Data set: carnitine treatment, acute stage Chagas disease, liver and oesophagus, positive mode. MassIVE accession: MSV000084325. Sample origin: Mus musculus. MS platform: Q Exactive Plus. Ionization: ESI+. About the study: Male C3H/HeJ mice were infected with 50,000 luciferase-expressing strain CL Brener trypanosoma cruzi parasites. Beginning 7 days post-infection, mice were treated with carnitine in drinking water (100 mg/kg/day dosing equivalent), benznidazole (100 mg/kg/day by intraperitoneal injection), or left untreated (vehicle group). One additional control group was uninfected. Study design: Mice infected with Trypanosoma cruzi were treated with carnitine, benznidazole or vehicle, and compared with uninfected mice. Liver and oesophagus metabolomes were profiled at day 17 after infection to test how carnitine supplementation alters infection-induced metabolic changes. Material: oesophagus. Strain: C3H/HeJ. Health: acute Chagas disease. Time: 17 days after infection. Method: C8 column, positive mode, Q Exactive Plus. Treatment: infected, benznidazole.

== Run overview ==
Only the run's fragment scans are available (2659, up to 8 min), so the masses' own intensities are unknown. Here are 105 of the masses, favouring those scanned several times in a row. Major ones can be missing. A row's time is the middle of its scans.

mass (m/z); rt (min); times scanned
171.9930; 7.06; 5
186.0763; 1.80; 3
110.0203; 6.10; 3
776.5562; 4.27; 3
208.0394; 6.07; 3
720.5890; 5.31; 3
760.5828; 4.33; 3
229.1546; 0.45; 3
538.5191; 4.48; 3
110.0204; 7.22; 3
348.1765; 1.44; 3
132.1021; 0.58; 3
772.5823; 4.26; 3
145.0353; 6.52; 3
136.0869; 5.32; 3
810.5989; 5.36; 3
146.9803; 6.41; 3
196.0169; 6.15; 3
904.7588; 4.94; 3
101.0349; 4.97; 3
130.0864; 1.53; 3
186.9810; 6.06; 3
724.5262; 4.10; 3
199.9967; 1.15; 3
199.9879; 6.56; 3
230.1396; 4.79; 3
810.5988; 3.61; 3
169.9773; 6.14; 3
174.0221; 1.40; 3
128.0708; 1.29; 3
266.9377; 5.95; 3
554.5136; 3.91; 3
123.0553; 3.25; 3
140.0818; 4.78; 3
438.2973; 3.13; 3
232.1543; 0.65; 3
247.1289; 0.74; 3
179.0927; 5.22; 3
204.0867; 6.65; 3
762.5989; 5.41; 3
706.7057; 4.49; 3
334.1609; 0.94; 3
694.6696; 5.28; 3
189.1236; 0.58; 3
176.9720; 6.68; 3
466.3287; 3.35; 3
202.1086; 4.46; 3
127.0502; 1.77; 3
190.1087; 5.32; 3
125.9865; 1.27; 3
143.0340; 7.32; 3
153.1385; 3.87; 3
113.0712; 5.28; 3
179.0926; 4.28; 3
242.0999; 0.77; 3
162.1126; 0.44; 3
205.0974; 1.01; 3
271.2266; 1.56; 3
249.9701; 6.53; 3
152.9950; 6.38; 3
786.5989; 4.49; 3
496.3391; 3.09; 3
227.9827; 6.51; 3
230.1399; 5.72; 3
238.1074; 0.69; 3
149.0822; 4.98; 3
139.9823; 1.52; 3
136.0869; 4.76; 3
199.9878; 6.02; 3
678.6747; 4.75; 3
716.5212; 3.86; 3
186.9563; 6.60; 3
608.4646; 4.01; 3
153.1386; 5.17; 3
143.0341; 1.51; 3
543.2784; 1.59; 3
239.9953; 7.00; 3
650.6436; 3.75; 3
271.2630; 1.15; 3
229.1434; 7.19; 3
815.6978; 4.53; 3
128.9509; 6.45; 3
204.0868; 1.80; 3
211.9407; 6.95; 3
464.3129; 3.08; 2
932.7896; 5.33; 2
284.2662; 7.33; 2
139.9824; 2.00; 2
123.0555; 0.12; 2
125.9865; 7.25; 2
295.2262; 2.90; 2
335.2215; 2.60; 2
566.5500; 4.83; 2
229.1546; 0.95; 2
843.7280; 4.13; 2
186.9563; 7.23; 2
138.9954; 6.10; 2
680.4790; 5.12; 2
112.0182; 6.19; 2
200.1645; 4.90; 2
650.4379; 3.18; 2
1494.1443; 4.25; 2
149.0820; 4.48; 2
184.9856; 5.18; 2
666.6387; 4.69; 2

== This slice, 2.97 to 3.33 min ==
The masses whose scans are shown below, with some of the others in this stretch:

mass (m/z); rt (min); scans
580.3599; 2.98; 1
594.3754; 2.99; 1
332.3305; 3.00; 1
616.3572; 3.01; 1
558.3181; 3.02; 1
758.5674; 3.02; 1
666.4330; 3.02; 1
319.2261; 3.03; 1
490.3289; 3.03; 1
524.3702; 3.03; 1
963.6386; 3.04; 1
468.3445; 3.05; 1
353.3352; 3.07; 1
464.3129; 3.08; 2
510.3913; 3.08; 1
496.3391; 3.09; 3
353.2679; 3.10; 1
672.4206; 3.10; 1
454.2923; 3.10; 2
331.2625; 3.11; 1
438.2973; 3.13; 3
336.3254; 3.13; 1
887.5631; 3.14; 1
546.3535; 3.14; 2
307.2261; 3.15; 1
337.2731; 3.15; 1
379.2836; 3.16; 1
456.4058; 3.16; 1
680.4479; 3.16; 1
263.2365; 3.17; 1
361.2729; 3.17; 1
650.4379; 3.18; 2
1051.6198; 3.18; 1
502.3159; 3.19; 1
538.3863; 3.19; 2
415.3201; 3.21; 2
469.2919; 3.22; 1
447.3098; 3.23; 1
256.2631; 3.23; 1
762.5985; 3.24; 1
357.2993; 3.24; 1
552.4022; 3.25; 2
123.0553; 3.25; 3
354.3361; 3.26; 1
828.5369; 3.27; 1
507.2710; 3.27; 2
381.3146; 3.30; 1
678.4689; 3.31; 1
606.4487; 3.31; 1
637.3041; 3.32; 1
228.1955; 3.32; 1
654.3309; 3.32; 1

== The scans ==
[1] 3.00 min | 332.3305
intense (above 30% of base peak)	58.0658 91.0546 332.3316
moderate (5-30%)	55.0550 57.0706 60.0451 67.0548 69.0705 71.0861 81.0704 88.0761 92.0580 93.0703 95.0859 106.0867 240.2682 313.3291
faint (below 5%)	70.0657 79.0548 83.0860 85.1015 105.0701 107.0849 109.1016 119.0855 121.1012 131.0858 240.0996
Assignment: [M]+ of C23H42N; probably Benzyl-dimethyl-tetradecylammonium, CCCCCCCCCCCCCC[N+](C)(C)Cc1ccccc1 or a near isomer. (p = 0.84). Likely class: Benzene and substituted derivatives.
Peak assignments:
55.0550 C4H7+
57.0706 C4H9+
58.0658 C3H8N+
67.0548 C5H7+
69.0705 C5H9+
71.0861 C5H11+
79.0548 C6H7+
81.0704 C6H9+
83.0860 C6H11+
91.0546 C7H7+
93.0703 C7H9+
95.0859 C7H11+
105.0701 C8H9+
109.1016 C8H13+
119.0855 C9H11+
131.0858 C10H11+
240.2682 C16H34N+ (loss of C7H8)
332.3316 C23H42N+ precursor

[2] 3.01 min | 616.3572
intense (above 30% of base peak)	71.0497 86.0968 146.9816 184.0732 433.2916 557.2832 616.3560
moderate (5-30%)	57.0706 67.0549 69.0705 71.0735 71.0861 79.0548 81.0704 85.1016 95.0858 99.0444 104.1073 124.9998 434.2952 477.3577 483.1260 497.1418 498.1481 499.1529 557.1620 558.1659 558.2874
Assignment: By mass alone: 104.1073 C5H14NO+, 99.0444 C5H7O2+, 95.0858 C7H11+, 86.0968 C5H12N+, 85.1016 C6H13+, 81.0704 C6H9+, 79.0548 C6H7+, 71.0861 C5H11+, 71.0497 C4H7O+, 69.0705 C5H9+, 67.0549 C5H7+, 57.0706 C4H9+.

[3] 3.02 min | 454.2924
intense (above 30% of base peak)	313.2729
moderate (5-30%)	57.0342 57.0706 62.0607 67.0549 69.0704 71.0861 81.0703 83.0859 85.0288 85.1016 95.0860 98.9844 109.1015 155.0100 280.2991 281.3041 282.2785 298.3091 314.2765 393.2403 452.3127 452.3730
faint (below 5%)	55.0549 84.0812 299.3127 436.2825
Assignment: Lipid: LPE 16:0 (C21H44NO7P, [M+H]+).
Peak assignments:
57.0342 C3H5O+
57.0706 C4H9+
62.0607 C2H8NO+
67.0549 C5H7+
69.0704 C5H9+
71.0861 C5H11+
81.0703 C6H9+
83.0859 C6H11+
84.0812 C5H10N+
85.0288 C4H5O2+
85.1016 C6H13+
95.0860 C7H11+
98.9844 H4O4P+
109.1015 C8H13+
155.0100 C3H8O5P+
282.2785 C18H36NO+
393.2403 C19H38O6P+ (loss of C2H7NO)

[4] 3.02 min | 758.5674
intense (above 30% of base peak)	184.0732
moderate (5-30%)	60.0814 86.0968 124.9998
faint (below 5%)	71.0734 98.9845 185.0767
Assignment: Fragments are those of a phosphatidylcholine. Mass fits PC 34:2, C42H80NO8P, as [M+H]+.
Peak assignments:
60.0814 C3H10N+
86.0968 C5H12N+
124.9998 C2H6O4P+
184.0732 C5H15NO4P+

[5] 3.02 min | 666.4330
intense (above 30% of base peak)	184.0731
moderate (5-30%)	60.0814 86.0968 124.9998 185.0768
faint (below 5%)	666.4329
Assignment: A weak lead: PC 25:1;O2, C33H64NO10P, [M+H]+. (p = 0.70).
Peak assignments:
60.0814 C3H10N+
86.0968 C5H12N+
124.9998 C2H6O4P+
184.0731 C5H15NO4P+
666.4329 C33H65NO10P+ precursor

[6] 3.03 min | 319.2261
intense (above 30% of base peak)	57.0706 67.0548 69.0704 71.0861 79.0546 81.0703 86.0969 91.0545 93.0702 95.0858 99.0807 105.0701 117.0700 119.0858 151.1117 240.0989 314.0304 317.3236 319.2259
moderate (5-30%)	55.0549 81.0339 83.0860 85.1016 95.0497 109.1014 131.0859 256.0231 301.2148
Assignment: By mass alone: 131.0859 C10H11+, 119.0858 C9H11+, 117.0700 C9H9+, 109.1014 C8H13+, 105.0701 C8H9+, 99.0807 C6H11O+, 95.0858 C7H11+, 95.0497 C6H7O+, 93.0702 C7H9+, 91.0545 C7H7+, 86.0969 C5H12N+, 85.1016 C6H13+, 83.0860 C6H11+, 81.0703 C6H9+, 81.0339 C5H5O+, 79.0546 C6H7+, 71.0861 C5H11+, 69.0704 C5H9+, 67.0548 C5H7+, 57.0706 C4H9+, 55.0549 C4H7+. Often a marker: 91.0545 (benzyl or tropylium); isomers are possible.

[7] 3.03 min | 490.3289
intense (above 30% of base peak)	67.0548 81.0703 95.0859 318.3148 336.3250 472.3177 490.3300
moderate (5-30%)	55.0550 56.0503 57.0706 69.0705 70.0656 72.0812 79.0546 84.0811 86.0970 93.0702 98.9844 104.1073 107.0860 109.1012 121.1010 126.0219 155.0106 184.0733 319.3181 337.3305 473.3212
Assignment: Tentative composition C25H49NO6P+. (p = 0.85). Likely class: Glycerophospholipids.
Peak assignments:
55.0550 C4H7+
56.0503 C3H6N+
57.0706 C4H9+
67.0548 C5H7+
69.0705 C5H9+
70.0656 C4H8N+
72.0812 C4H10N+
79.0546 C6H7+
81.0703 C6H9+
84.0811 C5H10N+
86.0970 C5H12N+
93.0702 C7H9+
95.0859 C7H11+
98.9844 H4O4P+
104.1073 C5H14NO+
107.0860 C8H11+
109.1012 C8H13+
121.1010 C9H13+
155.0106 C3H8O5P+
184.0733 C5H15NO4P+
472.3177 C25H47NO5P+ (loss of H2O)
490.3300 C25H49NO6P+ precursor

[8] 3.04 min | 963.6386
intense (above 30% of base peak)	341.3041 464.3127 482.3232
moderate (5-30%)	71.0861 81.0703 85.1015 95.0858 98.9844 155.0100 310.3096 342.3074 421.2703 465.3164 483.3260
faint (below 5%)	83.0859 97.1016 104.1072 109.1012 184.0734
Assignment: Composition C46H97N2O14P2+; not identified further.

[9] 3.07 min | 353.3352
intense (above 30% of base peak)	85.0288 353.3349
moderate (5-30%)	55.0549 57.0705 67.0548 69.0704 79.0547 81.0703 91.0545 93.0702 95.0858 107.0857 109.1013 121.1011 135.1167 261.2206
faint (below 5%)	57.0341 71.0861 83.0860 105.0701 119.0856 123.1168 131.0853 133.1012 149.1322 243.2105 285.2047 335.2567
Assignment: By mass alone: 135.1167 C10H15+, 121.1011 C9H13+, 109.1013 C8H13+, 107.0857 C8H11+, 95.0858 C7H11+, 93.0702 C7H9+, 91.0545 C7H7+, 85.0288 C4H5O2+, 81.0703 C6H9+, 79.0547 C6H7+, 69.0704 C5H9+, 67.0548 C5H7+, 57.0705 C4H9+, 55.0549 C4H7+.

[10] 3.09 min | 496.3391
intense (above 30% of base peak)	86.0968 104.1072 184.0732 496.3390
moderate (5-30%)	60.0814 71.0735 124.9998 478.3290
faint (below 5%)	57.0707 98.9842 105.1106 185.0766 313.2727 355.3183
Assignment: Fragments are those of a lysophosphatidylcholine. Mass fits LPC 16:0, C24H50NO7P, as [M+H]+. The spectrum gives chain length, not branching or attachment site.
Peak assignments:
60.0814 C3H10N+
86.0968 C5H12N+
98.9842 H4O4P+
104.1072 C5H14NO+
124.9998 C2H6O4P+
184.0732 C5H15NO4P+
478.3290 C24H49NO6P+ (loss of H2O)
496.3390 C24H51NO7P+ precursor

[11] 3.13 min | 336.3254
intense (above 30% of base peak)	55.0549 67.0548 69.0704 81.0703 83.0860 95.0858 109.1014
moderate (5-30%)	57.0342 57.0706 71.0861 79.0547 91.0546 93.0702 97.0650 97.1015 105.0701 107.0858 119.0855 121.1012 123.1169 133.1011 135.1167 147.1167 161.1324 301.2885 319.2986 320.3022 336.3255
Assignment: Composition C22H42NO+; not identified further. (p = 0.99).
Peak assignments:
55.0549 C4H7+
57.0342 C3H5O+
57.0706 C4H9+
67.0548 C5H7+
69.0704 C5H9+
71.0861 C5H11+
79.0547 C6H7+
81.0703 C6H9+
83.0860 C6H11+
91.0546 C7H7+
93.0702 C7H9+
95.0858 C7H11+
97.0650 C6H9O+
97.1015 C7H13+
105.0701 C8H9+
107.0858 C8H11+
109.1014 C8H13+
119.0855 C9H11+
121.1012 C9H13+
123.1169 C9H15+
133.1011 C10H13+
135.1167 C10H15+
147.1167 C11H15+
161.1324 C12H17+
301.2885 C22H37+ (loss of H2O + NH3)
336.3255 C22H42NO+ precursor

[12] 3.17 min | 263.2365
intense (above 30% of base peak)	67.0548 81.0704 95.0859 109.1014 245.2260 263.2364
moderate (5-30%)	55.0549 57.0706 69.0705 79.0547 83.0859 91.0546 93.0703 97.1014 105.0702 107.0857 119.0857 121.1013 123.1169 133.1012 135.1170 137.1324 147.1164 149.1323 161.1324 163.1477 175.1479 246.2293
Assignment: Composition C18H31O+; not identified further. (p = 1.00). Likely class: Fatty Acyls.
Peak assignments:
55.0549 C4H7+
57.0706 C4H9+
67.0548 C5H7+
69.0705 C5H9+
79.0547 C6H7+
81.0704 C6H9+
83.0859 C6H11+
91.0546 C7H7+
93.0703 C7H9+
95.0859 C7H11+
97.1014 C7H13+
105.0702 C8H9+
107.0857 C8H11+
109.1014 C8H13+
119.0857 C9H11+
121.1013 C9H13+
123.1169 C9H15+
133.1012 C10H13+
135.1170 C10H15+
137.1324 C10H17+
147.1164 C11H15+
149.1323 C11H17+
161.1324 C12H17+
163.1477 C12H19+
175.1479 C13H19+ (loss of C5H12O)
245.2260 C18H29+ (loss of H2O)
263.2364 C18H31O+ precursor

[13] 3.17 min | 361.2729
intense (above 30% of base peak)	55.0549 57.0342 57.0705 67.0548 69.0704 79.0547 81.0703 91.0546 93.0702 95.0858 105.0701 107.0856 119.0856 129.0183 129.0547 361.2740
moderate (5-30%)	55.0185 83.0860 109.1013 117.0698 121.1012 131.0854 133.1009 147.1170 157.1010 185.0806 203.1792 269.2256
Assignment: Composition C23H37O3+; not identified further. (p = 1.00).
Peak assignments:
55.0185 C3H3O+
55.0549 C4H7+
57.0342 C3H5O+
57.0705 C4H9+
67.0548 C5H7+
69.0704 C5H9+
79.0547 C6H7+
81.0703 C6H9+
83.0860 C6H11+
91.0546 C7H7+
93.0702 C7H9+
95.0858 C7H11+
105.0701 C8H9+
107.0856 C8H11+
109.1013 C8H13+
117.0698 C9H9+
119.0856 C9H11+
121.1012 C9H13+
129.0547 C6H9O3+
131.0854 C10H11+
133.1009 C10H13+
147.1170 C11H15+
157.1010 C12H13+
203.1792 C15H23+
361.2740 C23H37O3+ precursor

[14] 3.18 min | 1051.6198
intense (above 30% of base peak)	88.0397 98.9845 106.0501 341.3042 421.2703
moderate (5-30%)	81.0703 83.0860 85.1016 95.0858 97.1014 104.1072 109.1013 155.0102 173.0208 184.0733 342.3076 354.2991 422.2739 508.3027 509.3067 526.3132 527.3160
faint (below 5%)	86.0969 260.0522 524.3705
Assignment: Composition C48H97N2O18P2+; not identified further. (p = 0.96). Likely class: Glycerophospholipids.
Peak assignments:
81.0703 C6H9+
83.0860 C6H11+
85.1016 C6H13+
88.0397 C3H6NO2+
95.0858 C7H11+
97.1014 C7H13+
98.9845 H4O4P+
104.1072 C5H14NO+
106.0501 C3H8NO3+
109.1013 C8H13+
155.0102 C3H8O5P+
173.0208 C3H10O6P+
184.0733 C5H15NO4P+
421.2703 C23H37N2O5+

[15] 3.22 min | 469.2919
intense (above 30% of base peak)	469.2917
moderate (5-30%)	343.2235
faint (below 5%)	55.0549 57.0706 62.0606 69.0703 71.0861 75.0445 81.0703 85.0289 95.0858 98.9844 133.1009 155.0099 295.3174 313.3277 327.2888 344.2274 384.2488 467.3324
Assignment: Composition C27H42NaO5+; not identified further. Another ion of the same compound would help confirm this. (p = 0.94).
Peak assignments:
57.0706 C4H9+
71.0861 C5H11+
85.0289 C4H5O2+
343.2235 C20H32NaO3+
469.2917 C27H42NaO5+ precursor

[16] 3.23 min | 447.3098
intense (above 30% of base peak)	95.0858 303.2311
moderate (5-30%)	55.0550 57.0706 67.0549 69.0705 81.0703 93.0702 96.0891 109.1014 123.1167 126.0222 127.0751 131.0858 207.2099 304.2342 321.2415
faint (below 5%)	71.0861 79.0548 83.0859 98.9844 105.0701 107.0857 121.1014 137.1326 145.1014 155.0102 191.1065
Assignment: Composition C27H43O5+; not identified further. (p = 0.96).
Ranked candidates for C27H42O5 [M+H]+:
CC(C)CCCC(C)C1CCC2C(=CC(=O)OC3(C)CCC(O)CC3=O)C(=O)CCC21C: 0.19
other: 0.81
Peak assignments:
55.0550 C4H7+
57.0706 C4H9+
67.0549 C5H7+
69.0705 C5H9+
71.0861 C5H11+
81.0703 C6H9+
83.0859 C6H11+
93.0702 C7H9+
95.0858 C7H11+
105.0701 C8H9+
107.0857 C8H11+
109.1014 C8H13+
123.1167 C9H15+
127.0751 C7H11O2+
131.0858 C10H11+
145.1014 C11H13+
303.2311 C20H31O2+

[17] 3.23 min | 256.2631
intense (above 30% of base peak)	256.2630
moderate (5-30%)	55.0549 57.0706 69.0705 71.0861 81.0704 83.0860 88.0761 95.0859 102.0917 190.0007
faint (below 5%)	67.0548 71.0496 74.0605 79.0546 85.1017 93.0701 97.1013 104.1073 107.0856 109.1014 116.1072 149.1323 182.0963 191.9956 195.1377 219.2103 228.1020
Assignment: Level 3: C16H33NO | [M+H]+ | Palmitamide or isomer | C(CCCC)CCCCCCCCCCC(N)=O Chain isomers are possible. Compound class: Lipids and lipid-like molecules > Fatty Acyls.
Peak assignments:
55.0549 C4H7+
57.0706 C4H9+
69.0705 C5H9+
71.0861 C5H11+
74.0605 C3H8NO+
81.0704 C6H9+
83.0860 C6H11+
85.1017 C6H13+
88.0761 C4H10NO+
93.0701 C7H9+
95.0859 C7H11+
97.1013 C7H13+
102.0917 C5H12NO+
107.0856 C8H11+
109.1014 C8H13+
116.1072 C6H14NO+
256.2630 C16H34NO+ precursor

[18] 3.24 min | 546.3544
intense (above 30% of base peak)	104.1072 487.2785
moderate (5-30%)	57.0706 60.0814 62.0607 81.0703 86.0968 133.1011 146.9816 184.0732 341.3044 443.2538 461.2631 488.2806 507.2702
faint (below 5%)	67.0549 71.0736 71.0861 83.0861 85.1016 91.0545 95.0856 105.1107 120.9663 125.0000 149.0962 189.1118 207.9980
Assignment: Level 3: C26H54NO7P | [M+Na]+ | LPC 18:0 or isomer. Branching and the place of the chain on the backbone are not determined. Compound class: lysophosphatidylcholine.
Peak assignments:
57.0706 C4H9+
60.0814 C3H10N+
71.0861 C5H11+
81.0703 C6H9+
83.0861 C6H11+
85.1016 C6H13+
86.0968 C5H12N+
95.0856 C7H11+
104.1072 C5H14NO+
146.9816 C2H5NaO4P+
341.3044 C21H41O3+
487.2785 C23H45NaO7P+ (loss of C3H9N)

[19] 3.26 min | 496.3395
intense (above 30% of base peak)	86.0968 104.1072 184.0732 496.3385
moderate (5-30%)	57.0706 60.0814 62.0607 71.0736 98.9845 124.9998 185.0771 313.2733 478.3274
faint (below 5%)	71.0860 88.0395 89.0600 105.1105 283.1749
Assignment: [M+H]+ of LPC 16:0, C24H50NO7P (rule-based lipid annotation).
Peak assignments:
57.0706 C4H9+
60.0814 C3H10N+
62.0607 C2H8NO+
71.0860 C5H11+
86.0968 C5H12N+
98.9845 H4O4P+
104.1072 C5H14NO+
124.9998 C2H6O4P+
184.0732 C5H15NO4P+
313.2733 C19H37O3+
496.3385 C24H51NO7P+ precursor

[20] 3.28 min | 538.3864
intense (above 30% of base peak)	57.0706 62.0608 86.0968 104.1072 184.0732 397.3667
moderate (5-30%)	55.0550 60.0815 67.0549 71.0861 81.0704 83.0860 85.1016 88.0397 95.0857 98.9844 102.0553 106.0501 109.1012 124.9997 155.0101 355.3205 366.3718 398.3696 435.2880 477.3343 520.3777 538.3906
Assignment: Composition C27H57NO7P+; not identified further. (p = 1.00). Likely class: Glycerophospholipids.
Peak assignments:
55.0550 C4H7+
57.0706 C4H9+
60.0815 C3H10N+
62.0608 C2H8NO+
67.0549 C5H7+
71.0861 C5H11+
81.0704 C6H9+
83.0860 C6H11+
85.1016 C6H13+
86.0968 C5H12N+
88.0397 C3H6NO2+
95.0857 C7H11+
98.9844 H4O4P+
102.0553 C4H8NO2+
104.1072 C5H14NO+
106.0501 C3H8NO3+
109.1012 C8H13+
124.9997 C2H6O4P+
155.0101 C3H8O5P+
184.0732 C5H15NO4P+
355.3205 C22H43O3+
397.3667 C25H49O3+
435.2880 C22H44O6P+
477.3343 C25H50O6P+ (loss of C2H7NO)
520.3777 C27H55NO6P+ (loss of H2O)
538.3906 C27H57NO7P+ precursor

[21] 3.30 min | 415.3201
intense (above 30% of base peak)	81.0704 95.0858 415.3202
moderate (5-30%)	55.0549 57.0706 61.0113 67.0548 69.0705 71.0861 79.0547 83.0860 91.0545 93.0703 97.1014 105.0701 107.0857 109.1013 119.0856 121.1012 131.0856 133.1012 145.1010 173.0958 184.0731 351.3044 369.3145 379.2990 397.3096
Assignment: Composition C27H43O3+; not identified further. (p = 0.99).
Peak assignments:
55.0549 C4H7+
57.0706 C4H9+
67.0548 C5H7+
69.0705 C5H9+
71.0861 C5H11+
79.0547 C6H7+
81.0704 C6H9+
83.0860 C6H11+
91.0545 C7H7+
93.0703 C7H9+
95.0858 C7H11+
97.1014 C7H13+
105.0701 C8H9+
107.0857 C8H11+
109.1013 C8H13+
119.0856 C9H11+
121.1012 C9H13+
131.0856 C10H11+
133.1012 C10H13+
145.1010 C11H13+
173.0958 C12H13O+
351.3044 C26H39+ (loss of CH2O2 + H2O)
369.3145 C26H41O+ (loss of CH2O2)
379.2990 C27H39O+ (loss of 2 H2O)
397.3096 C27H41O2+ (loss of H2O)
415.3202 C27H43O3+ precursor

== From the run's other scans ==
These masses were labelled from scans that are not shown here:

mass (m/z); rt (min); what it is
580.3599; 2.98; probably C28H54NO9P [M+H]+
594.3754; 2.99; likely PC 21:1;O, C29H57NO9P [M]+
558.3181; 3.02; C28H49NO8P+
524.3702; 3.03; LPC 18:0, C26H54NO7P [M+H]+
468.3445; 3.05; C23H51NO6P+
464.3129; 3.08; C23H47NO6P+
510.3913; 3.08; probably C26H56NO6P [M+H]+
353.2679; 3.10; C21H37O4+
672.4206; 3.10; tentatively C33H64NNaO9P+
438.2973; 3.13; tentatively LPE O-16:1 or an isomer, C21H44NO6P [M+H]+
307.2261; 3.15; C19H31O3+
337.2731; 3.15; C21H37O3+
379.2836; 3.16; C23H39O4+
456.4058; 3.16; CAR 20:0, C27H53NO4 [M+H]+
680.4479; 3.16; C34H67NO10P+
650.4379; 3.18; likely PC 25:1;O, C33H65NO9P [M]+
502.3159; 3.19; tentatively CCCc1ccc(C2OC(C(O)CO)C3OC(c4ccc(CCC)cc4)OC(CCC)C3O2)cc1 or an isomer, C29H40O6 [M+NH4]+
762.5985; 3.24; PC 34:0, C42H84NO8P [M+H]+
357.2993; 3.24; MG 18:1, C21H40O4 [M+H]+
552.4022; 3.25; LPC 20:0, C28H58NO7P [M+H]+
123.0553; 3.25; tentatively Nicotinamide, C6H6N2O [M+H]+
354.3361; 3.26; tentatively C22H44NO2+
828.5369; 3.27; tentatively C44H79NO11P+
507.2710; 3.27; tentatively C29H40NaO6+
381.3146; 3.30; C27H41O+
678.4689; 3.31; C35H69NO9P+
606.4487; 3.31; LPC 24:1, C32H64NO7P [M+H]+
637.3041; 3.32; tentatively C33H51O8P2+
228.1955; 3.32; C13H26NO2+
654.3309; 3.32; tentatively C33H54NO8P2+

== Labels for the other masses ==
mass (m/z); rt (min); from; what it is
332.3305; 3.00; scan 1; likely Benzyl-dimethyl-tetradecylammonium or an isomer, C23H42N [M]+, usually a lab contaminant
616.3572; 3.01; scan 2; unassigned
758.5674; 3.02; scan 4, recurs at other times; PC 34:2, C42H80NO8P [M+H]+ (perhaps background, or a peak's tail)
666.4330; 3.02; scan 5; tentatively PC 25:1;O2, C33H64NO10P [M+H]+
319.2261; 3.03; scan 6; unassigned
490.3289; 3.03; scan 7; tentatively C25H49NO6P+
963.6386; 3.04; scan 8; probably C46H97N2O14P2+
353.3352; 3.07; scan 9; unassigned
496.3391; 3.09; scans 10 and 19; LPC 16:0, C24H50NO7P [M+H]+
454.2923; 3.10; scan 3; LPE 16:0, C21H44NO7P [M+H]+
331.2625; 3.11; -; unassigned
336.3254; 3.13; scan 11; C22H42NO+
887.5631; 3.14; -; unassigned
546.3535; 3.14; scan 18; tentatively LPC 18:0 or an isomer, C26H54NO7P [M+Na]+
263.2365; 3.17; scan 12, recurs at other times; C18H31O+ (perhaps background, or a peak's tail)
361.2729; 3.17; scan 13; C23H37O3+
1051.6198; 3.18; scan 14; C48H97N2O18P2+
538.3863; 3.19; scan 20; C27H57NO7P+
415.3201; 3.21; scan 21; C27H43O3+
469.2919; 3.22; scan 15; probably C27H42NaO5+
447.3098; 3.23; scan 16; C27H43O5+
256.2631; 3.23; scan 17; tentatively Palmitamide or an isomer, C16H33NO [M+H]+, usually a lab contaminant